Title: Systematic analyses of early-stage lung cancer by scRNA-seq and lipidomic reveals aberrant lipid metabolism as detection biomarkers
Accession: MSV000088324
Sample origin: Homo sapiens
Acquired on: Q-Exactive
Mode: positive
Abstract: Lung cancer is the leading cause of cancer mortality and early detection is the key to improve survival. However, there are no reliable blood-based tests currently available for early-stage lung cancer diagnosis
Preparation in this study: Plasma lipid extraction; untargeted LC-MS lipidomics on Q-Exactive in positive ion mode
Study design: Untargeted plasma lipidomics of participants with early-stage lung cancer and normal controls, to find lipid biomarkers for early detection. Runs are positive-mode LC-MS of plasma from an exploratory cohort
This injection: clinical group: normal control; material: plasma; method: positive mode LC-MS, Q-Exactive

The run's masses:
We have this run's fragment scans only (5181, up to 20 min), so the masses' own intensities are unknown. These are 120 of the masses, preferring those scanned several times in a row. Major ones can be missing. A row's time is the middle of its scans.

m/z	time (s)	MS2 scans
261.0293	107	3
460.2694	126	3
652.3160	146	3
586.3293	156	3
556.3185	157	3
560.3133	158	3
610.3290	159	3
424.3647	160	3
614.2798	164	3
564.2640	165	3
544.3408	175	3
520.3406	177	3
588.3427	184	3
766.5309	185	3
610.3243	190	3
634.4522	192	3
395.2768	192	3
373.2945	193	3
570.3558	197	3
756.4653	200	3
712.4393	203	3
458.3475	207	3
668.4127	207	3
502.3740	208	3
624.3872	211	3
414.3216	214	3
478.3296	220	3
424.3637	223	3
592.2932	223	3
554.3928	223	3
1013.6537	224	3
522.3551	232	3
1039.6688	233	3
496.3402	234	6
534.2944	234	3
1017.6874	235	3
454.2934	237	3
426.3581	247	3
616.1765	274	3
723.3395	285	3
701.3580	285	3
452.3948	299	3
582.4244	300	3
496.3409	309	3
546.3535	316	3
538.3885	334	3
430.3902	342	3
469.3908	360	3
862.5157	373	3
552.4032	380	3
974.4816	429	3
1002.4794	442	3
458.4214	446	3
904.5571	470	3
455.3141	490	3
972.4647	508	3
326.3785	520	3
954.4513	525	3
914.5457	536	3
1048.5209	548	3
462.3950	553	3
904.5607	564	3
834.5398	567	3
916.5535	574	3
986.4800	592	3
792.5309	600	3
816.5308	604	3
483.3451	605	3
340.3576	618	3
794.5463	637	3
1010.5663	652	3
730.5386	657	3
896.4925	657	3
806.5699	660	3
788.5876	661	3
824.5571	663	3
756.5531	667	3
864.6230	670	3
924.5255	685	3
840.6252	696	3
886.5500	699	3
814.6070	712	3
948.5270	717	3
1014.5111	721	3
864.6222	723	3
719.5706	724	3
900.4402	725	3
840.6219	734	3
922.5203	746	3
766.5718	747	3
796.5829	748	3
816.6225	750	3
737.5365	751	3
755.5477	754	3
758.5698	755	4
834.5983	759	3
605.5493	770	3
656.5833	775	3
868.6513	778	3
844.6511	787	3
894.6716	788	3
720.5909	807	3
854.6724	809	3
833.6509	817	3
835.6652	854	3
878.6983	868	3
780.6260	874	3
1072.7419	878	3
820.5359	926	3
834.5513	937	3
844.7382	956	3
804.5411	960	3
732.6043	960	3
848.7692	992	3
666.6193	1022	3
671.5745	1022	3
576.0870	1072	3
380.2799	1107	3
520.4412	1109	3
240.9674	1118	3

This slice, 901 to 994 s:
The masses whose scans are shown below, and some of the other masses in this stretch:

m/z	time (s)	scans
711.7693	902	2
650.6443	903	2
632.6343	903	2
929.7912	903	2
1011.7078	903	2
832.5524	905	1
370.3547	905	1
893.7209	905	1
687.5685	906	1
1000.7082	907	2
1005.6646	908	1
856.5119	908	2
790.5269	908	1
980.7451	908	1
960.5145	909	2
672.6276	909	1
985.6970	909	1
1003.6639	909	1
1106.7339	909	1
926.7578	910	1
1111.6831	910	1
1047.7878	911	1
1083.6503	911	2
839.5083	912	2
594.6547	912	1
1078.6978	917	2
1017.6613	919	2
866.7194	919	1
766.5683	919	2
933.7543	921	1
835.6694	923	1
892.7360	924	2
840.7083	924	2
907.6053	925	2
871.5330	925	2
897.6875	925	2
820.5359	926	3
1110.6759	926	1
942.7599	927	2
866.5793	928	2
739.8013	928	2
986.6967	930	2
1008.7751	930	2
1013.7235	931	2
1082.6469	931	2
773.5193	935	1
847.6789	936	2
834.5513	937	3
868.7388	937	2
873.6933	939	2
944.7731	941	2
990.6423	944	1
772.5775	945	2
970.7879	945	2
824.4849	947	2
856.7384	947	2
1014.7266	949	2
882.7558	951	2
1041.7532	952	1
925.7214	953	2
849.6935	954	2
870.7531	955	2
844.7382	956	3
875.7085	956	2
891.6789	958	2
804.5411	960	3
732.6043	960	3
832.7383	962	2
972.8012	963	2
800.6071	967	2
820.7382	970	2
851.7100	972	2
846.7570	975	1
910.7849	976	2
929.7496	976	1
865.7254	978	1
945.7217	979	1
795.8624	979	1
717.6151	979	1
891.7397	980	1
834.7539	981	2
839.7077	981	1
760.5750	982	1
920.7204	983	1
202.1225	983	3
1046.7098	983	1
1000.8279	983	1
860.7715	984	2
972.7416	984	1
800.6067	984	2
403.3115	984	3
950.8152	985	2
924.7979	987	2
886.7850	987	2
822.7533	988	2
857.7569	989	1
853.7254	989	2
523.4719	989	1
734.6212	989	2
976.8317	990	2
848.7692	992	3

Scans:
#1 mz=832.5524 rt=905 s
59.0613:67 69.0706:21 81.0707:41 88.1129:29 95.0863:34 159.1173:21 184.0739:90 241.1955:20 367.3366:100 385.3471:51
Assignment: Fragments with one fitting formula: 159.1173 C12H15+, 95.0863 C7H11+, 88.1129 C5H14N+, 81.0707 C6H9+, 69.0706 C5H9+, 59.0613 C2H7N2+.

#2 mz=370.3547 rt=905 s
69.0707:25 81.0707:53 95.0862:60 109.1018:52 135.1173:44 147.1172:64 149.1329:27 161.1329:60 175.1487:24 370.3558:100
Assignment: The ion is C27H45+. Likely class: Steroids and steroid derivatives. The selected precursor is its M+1 isotope peak.

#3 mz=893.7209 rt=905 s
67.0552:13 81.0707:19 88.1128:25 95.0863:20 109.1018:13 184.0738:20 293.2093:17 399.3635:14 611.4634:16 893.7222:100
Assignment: Fragments with one fitting formula: 109.1018 C8H13+, 95.0863 C7H11+, 88.1128 C5H14N+, 81.0707 C6H9+, 67.0552 C5H7+.

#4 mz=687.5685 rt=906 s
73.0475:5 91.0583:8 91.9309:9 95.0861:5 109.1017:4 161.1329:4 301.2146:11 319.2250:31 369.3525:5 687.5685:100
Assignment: Likely the lipid CE 18:2;O (C45H76O3, [M+Na]+).
Peak assignments: 95.0861 C7H11+; 109.1017 C8H13+; 161.1329 C12H17+; 301.2146 C18H30NaO2+; 319.2250 C18H32NaO3+; 687.5685 C45H76NaO3+ precursor

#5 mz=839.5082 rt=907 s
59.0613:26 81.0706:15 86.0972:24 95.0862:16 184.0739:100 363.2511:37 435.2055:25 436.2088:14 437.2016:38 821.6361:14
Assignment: Fragments with one fitting formula: 95.0862 C7H11+, 86.0972 C5H12N+, 81.0706 C6H9+, 59.0613 C2H7N2+.

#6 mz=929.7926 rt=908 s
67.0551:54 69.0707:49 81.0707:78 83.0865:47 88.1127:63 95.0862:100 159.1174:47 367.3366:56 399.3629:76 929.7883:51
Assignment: Fragments with one fitting formula: 159.1174 C12H15+, 95.0862 C7H11+, 88.1127 C5H14N+, 83.0865 C6H11+, 81.0707 C6H9+, 69.0707 C5H9+, 67.0551 C5H7+.

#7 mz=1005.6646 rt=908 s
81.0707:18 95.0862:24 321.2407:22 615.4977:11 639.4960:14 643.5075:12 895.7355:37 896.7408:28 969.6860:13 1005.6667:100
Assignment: Fragments with one fitting formula: 95.0862 C7H11+, 81.0707 C6H9+.

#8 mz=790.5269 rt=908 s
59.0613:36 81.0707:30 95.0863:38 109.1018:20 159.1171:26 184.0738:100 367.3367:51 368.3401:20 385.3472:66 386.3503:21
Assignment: Fragments with one fitting formula: 109.1018 C8H13+, 95.0863 C7H11+, 81.0707 C6H9+, 59.0613 C2H7N2+.

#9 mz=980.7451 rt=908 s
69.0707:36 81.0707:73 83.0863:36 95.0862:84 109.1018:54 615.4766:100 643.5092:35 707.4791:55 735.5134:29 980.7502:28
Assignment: Fragments with one fitting formula: 109.1018 C8H13+, 95.0862 C7H11+, 83.0863 C6H11+, 81.0707 C6H9+, 69.0707 C5H9+.

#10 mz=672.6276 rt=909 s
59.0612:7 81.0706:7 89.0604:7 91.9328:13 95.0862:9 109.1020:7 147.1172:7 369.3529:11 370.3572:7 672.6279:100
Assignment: The ion is C42H83NNaO3+. Likely class: Sphingolipids. Another ion of the same compound would help confirm this.
Peak assignments: 81.0706 C6H9+; 95.0862 C7H11+; 109.1020 C8H13+; 147.1172 C11H15+; 672.6279 C42H83NNaO3+ precursor

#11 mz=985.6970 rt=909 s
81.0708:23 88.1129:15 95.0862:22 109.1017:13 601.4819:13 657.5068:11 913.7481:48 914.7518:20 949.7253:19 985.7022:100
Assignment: Precursor loses HCl to 949.7253. Fragments with one fitting formula: 109.1017 C8H13+, 95.0862 C7H11+, 88.1129 C5H14N+, 81.0708 C6H9+.

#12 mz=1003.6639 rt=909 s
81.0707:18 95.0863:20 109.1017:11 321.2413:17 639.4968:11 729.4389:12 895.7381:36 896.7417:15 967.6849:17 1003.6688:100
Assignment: Fragments with one fitting formula: 109.1017 C8H13+, 95.0863 C7H11+, 81.0707 C6H9+.

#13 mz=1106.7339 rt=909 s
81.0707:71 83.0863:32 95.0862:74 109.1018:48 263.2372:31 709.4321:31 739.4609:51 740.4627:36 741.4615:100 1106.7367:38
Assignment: Fragments with one fitting formula: 109.1018 C8H13+, 95.0862 C7H11+, 83.0863 C6H11+, 81.0707 C6H9+.

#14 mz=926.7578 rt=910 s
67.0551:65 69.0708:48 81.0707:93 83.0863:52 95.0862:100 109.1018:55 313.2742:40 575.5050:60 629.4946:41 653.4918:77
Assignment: Tentative composition C61H100NO5+. Another ion of the same compound would help confirm this.
Peak assignments: 67.0551 C5H7+; 69.0708 C5H9+; 81.0707 C6H9+; 83.0863 C6H11+; 95.0862 C7H11+; 109.1018 C8H13+; 313.2742 C19H37O3+; 575.5050 C37H67O4+; 629.4946 C43H65O3+; 653.4918 C45H65O3+

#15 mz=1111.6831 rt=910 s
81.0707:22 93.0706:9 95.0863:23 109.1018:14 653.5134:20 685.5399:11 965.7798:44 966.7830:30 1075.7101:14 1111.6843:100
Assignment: Precursor loses HCl to 1075.7101. Fragments with one fitting formula: 109.1018 C8H13+, 95.0863 C7H11+, 93.0706 C7H9+, 81.0707 C6H9+.

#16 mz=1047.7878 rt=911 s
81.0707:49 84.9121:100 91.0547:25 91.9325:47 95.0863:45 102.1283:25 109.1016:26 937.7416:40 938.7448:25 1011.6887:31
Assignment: Fragments with one fitting formula: 109.1016 C8H13+, 102.1283 C6H16N+, 95.0863 C7H11+, 91.0547 C7H7+, 81.0707 C6H9+. Possible markers: 91.0547 (benzyl or tropylium).

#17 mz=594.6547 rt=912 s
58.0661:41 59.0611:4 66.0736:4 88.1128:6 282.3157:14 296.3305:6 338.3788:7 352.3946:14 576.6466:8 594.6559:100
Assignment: The ion is C40H84NO+.
Peak assignments: 58.0661 C3H8N+; 88.1128 C5H14N+; 282.3157 C19H40N+; 338.3788 C23H48N+; 352.3946 C24H50N+; 576.6466 C40H82N+; 594.6559 C40H84NO+ precursor

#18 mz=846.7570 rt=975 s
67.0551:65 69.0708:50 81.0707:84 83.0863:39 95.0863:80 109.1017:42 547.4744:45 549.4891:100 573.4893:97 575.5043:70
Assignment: triacylglycerol; TG 50:3; C53H96O6; [M+NH4]+.
Peak assignments: 67.0551 C5H7+; 69.0708 C5H9+; 81.0707 C6H9+; 83.0863 C6H11+; 95.0863 C7H11+; 109.1017 C8H13+; 547.4744 C35H63O4+; 549.4891 C35H65O4+; 573.4893 C37H65O4+; 575.5043 C37H67O4+

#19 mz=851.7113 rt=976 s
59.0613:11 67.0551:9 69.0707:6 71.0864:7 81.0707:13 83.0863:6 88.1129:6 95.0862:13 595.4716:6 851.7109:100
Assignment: Appears at about the same time as scan 18, and the two masses fit one molecule, C53H96O6, as [M+NH4]+ there and [M+Na]+ here. So this ion is probably C53H96NaO6+.
Peak assignments: 67.0551 C5H7+; 69.0707 C5H9+; 71.0864 C5H11+; 81.0707 C6H9+; 83.0863 C6H11+; 95.0862 C7H11+; 595.4716 C37H64NaO4+; 851.7109 C53H96NaO6+ precursor

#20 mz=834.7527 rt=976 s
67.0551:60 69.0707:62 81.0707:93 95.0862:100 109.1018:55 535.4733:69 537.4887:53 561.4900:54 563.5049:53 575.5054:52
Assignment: triacylglycerol; TG 49:2; C52H96O6; [M+NH4]+. Sum composition; the individual chains are not resolved.
Peak assignments: 67.0551 C5H7+; 69.0707 C5H9+; 81.0707 C6H9+; 95.0862 C7H11+; 109.1018 C8H13+; 535.4733 C34H63O4+; 537.4887 C34H65O4+; 561.4900 C36H65O4+; 563.5049 C36H67O4+; 575.5054 C37H67O4+

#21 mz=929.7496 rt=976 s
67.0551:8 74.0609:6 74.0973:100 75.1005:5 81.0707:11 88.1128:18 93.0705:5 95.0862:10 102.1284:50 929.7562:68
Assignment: Tentative composition C59H102NaO6+. Some main peaks are unassigned, so the spectrum may be mixed.

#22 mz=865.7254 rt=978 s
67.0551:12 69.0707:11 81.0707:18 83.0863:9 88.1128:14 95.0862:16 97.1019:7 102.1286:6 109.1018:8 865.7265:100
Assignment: Likely formula C54H98O6 ([M+Na]+, ion C54H98NaO6+). Likely class: Glycerolipids.
Peak assignments: 67.0551 C5H7+; 69.0707 C5H9+; 81.0707 C6H9+; 83.0863 C6H11+; 95.0862 C7H11+; 97.1019 C7H13+; 109.1018 C8H13+; 865.7265 C54H98NaO6+ precursor

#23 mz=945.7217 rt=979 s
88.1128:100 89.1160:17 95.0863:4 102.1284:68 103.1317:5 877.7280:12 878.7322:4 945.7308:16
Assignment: Fragments with one fitting formula: 102.1284 C6H16N+, 88.1128 C5H14N+.

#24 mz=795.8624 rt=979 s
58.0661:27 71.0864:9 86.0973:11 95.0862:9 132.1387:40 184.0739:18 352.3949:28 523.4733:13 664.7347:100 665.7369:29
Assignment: Fragments with one fitting formula: 132.1387 C7H18NO+, 95.0862 C7H11+, 86.0973 C5H12N+, 71.0864 C5H11+, 58.0661 C3H8N+.

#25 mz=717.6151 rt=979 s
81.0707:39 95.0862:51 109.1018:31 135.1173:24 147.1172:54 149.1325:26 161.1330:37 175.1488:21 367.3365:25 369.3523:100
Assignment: Fragments with one fitting formula: 161.1330 C12H17+, 147.1172 C11H15+, 135.1173 C10H15+, 109.1018 C8H13+, 95.0862 C7H11+, 81.0707 C6H9+. Tentative formulas, best first: C49H81O3+, score 0.12.

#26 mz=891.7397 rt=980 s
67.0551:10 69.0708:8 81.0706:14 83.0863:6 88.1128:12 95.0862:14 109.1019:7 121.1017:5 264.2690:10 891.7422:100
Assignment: Tentative composition C56H100NaO6+.
Peak assignments: 67.0551 C5H7+; 69.0708 C5H9+; 81.0706 C6H9+; 83.0863 C6H11+; 95.0862 C7H11+; 109.1019 C8H13+; 121.1017 C9H13+; 891.7422 C56H100NaO6+ precursor

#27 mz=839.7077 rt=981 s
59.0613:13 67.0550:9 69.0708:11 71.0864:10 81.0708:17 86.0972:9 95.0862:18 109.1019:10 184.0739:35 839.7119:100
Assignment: Appears at about the same time as scan 20, and together they fit one molecule, C52H96O6, as [M+NH4]+ there and [M+Na]+ here. Without that clue: Fragments with one fitting formula: 109.1019 C8H13+, 95.0862 C7H11+, 86.0972 C5H12N+, 81.0708 C6H9+, 71.0864 C5H11+, 69.0708 C5H9+, 67.0550 C5H7+, 59.0613 C2H7N2+.

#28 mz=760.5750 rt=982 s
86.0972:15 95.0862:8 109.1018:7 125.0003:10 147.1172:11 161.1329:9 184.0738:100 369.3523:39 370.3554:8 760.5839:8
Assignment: Fragments with one fitting formula: 147.1172 C11H15+, 109.1018 C8H13+, 95.0862 C7H11+, 86.0972 C5H12N+.

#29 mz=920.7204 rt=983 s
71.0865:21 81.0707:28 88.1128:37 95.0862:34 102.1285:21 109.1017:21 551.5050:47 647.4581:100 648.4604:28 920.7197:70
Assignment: Fragments with one fitting formula: 109.1017 C8H13+, 102.1285 C6H16N+, 95.0862 C7H11+, 88.1128 C5H14N+, 81.0707 C6H9+, 71.0865 C5H11+.

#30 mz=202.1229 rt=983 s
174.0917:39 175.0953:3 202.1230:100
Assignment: [M+H]+ of C13H15NO; best candidate, uncertain: 6-ethoxy-2,4-dimethylquinoline, CCOc1ccc2nc(C)cc(C)c2c1.
Ranked candidates for C13H15NO [M+H]+: 6-ethoxy-2,4-dimethylquinoline, CCOc1ccc2nc(C)cc(C)c2c1, p=0.66; not listed, p=0.34
Peak assignments: 174.0917 C11H12NO+; 202.1230 C13H16NO+ precursor

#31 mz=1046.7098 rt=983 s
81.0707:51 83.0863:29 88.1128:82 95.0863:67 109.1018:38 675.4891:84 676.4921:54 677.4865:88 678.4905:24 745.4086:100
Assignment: Fragments with one fitting formula: 109.1018 C8H13+, 95.0863 C7H11+, 88.1128 C5H14N+, 83.0863 C6H11+, 81.0707 C6H9+.

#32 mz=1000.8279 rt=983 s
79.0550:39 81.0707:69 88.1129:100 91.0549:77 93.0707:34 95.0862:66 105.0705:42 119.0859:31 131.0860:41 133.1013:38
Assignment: Tentative composition C65H110NO6+.
Peak assignments: 79.0550 C6H7+; 81.0707 C6H9+; 91.0549 C7H7+; 93.0707 C7H9+; 95.0862 C7H11+; 105.0705 C8H9+; 119.0859 C9H11+; 131.0860 C10H11+; 133.1013 C10H13+

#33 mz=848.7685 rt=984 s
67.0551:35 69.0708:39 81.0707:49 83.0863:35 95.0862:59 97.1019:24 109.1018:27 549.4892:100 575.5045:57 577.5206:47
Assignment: [M+NH4]+ of TG 50:2, C53H98O6 (rule-based lipid annotation).
Peak assignments: 67.0551 C5H7+; 69.0708 C5H9+; 81.0707 C6H9+; 83.0863 C6H11+; 95.0862 C7H11+; 97.1019 C7H13+; 109.1018 C8H13+; 549.4892 C35H65O4+; 575.5045 C37H67O4+; 577.5206 C37H69O4+

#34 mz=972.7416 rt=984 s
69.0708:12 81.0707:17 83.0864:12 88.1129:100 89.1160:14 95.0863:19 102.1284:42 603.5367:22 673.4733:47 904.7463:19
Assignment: Fragments with one fitting formula: 102.1284 C6H16N+, 95.0863 C7H11+, 88.1129 C5H14N+, 83.0864 C6H11+, 81.0707 C6H9+, 69.0708 C5H9+.

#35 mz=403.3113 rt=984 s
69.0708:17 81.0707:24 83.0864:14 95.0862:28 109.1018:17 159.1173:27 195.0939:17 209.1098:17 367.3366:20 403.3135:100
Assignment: Precursor loses HCl to 367.3366. Fragments with one fitting formula: 159.1173 C12H15+, 109.1018 C8H13+, 95.0862 C7H11+, 83.0864 C6H11+, 81.0707 C6H9+, 69.0708 C5H9+. Tentative formulas, best first: C28H39N2+, score 0.45.

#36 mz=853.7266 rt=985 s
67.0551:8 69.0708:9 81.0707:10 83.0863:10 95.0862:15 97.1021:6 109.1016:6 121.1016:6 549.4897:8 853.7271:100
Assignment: Elutes with scan 33, and the two masses fit one molecule, C53H98O6, as [M+NH4]+ there and [M+Na]+ here. So this ion is probably C53H98NaO6+.
Peak assignments: 67.0551 C5H7+; 69.0708 C5H9+; 81.0707 C6H9+; 83.0863 C6H11+; 95.0862 C7H11+; 97.1021 C7H13+; 109.1016 C8H13+; 121.1016 C9H13+; 853.7271 C53H98NaO6+ precursor

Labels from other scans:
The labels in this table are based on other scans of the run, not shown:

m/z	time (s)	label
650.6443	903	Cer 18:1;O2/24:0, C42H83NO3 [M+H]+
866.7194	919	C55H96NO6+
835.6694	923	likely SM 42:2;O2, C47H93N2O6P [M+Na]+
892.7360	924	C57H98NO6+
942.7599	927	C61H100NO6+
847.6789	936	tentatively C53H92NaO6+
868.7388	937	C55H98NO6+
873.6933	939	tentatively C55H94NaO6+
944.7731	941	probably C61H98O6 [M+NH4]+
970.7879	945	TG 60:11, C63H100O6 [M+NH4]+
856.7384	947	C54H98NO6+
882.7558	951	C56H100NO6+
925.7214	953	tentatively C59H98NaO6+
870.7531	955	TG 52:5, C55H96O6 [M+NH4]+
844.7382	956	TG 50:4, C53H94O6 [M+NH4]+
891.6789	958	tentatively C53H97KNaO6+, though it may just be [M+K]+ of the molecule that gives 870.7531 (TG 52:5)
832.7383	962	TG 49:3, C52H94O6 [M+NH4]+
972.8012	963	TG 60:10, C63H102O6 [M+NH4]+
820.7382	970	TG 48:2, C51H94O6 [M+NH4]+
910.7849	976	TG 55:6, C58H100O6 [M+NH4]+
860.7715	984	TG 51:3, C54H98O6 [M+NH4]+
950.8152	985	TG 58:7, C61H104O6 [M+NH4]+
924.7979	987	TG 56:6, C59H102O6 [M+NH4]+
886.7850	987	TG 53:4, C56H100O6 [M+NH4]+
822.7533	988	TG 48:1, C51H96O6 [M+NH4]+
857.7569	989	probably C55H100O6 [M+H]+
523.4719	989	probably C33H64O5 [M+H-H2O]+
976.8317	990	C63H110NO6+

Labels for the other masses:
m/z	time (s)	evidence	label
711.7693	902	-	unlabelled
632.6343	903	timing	probably [M+H-H2O]+ of the molecule that gives 650.6443 (Cer 18:1;O2/24:0)
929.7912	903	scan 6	unlabelled
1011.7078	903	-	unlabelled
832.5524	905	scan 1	unlabelled
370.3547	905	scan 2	perhaps an isotope peak of C27H45+
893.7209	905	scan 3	unlabelled
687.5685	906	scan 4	likely CE 18:2;O, C45H76O3 [M+Na]+
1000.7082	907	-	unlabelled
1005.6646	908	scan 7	unlabelled
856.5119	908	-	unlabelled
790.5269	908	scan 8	unlabelled
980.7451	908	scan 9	unlabelled
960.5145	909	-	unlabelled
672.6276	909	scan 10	probably C42H83NNaO3+
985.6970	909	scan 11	unlabelled
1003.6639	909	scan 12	unlabelled
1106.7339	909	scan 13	unlabelled
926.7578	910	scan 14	tentatively C61H100NO5+
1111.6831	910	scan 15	unlabelled
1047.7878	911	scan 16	unlabelled
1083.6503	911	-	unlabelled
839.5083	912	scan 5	unlabelled
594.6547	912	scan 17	C40H84NO+
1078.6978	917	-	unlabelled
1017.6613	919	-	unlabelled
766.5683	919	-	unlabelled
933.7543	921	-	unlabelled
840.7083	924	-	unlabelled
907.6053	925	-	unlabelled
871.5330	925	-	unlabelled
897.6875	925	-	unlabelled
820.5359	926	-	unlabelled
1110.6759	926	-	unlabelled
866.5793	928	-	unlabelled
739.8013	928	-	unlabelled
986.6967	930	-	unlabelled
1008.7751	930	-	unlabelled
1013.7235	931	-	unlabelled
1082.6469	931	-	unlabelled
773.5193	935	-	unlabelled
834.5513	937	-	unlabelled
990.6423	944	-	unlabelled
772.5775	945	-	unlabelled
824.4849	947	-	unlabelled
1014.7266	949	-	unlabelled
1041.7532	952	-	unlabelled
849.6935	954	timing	probably [M+Na]+ of the molecule that gives 844.7382 (TG 50:4)
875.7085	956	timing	probably [M+Na]+ of the molecule that gives 870.7531 (TG 52:5)
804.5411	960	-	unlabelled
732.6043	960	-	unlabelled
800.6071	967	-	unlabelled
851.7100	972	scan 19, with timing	probably [M+Na]+ of the molecule that gives 846.7570 (TG 50:3)
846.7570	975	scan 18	TG 50:3, C53H96O6 [M+NH4]+
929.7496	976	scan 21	tentatively C59H102NaO6+ (the spectrum may be mixed)
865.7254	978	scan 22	probably C54H98O6 [M+Na]+
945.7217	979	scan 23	unlabelled
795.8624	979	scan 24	unlabelled
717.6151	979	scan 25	unlabelled
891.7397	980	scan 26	tentatively C56H100NaO6+
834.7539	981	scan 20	TG 49:2, C52H96O6 [M+NH4]+
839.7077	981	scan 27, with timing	probably [M+Na]+ of the molecule that gives 834.7539 (TG 49:2)
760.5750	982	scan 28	unlabelled
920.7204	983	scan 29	unlabelled
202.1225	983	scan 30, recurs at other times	tentatively 6-ethoxy-2,4-dimethylquinoline, C13H15NO [M+H]+ (perhaps background, or a peak's tail)
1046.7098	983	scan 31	unlabelled
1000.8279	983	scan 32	tentatively C65H110NO6+
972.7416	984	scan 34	unlabelled
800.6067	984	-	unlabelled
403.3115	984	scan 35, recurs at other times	unlabelled (perhaps background, or a peak's tail)
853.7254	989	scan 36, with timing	probably [M+Na]+ of the molecule that gives 848.7692 (TG 50:2)
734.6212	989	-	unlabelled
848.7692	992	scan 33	TG 50:2, C53H98O6 [M+NH4]+

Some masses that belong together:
- At 903 s, 2 masses probably come from one molecule, Cer 18:1;O2/24:0 (C42H83NO3): 650.6443 [M+H]+ and 632.6343 [M+H-H2O]+.
- At 955 s, 2 masses probably come from one molecule, TG 52:5 (C55H96O6): 870.7531 [M+NH4]+ and 875.7085 [M+Na]+.
- At 956 s, 2 masses probably come from one molecule, TG 50:4 (C53H94O6): 844.7382 [M+NH4]+ and 849.6935 [M+Na]+.
- At 975 s, 2 masses probably come from one molecule, TG 50:3 (C53H96O6): 846.7570 [M+NH4]+ and 851.7100 [M+Na]+.
- At 981 s, 2 masses probably come from one molecule, TG 49:2 (C52H96O6): 834.7539 [M+NH4]+ and 839.7077 [M+Na]+.
- At 992 s, 2 masses probably come from one molecule, TG 50:2 (C53H98O6): 848.7692 [M+NH4]+ and 853.7254 [M+Na]+.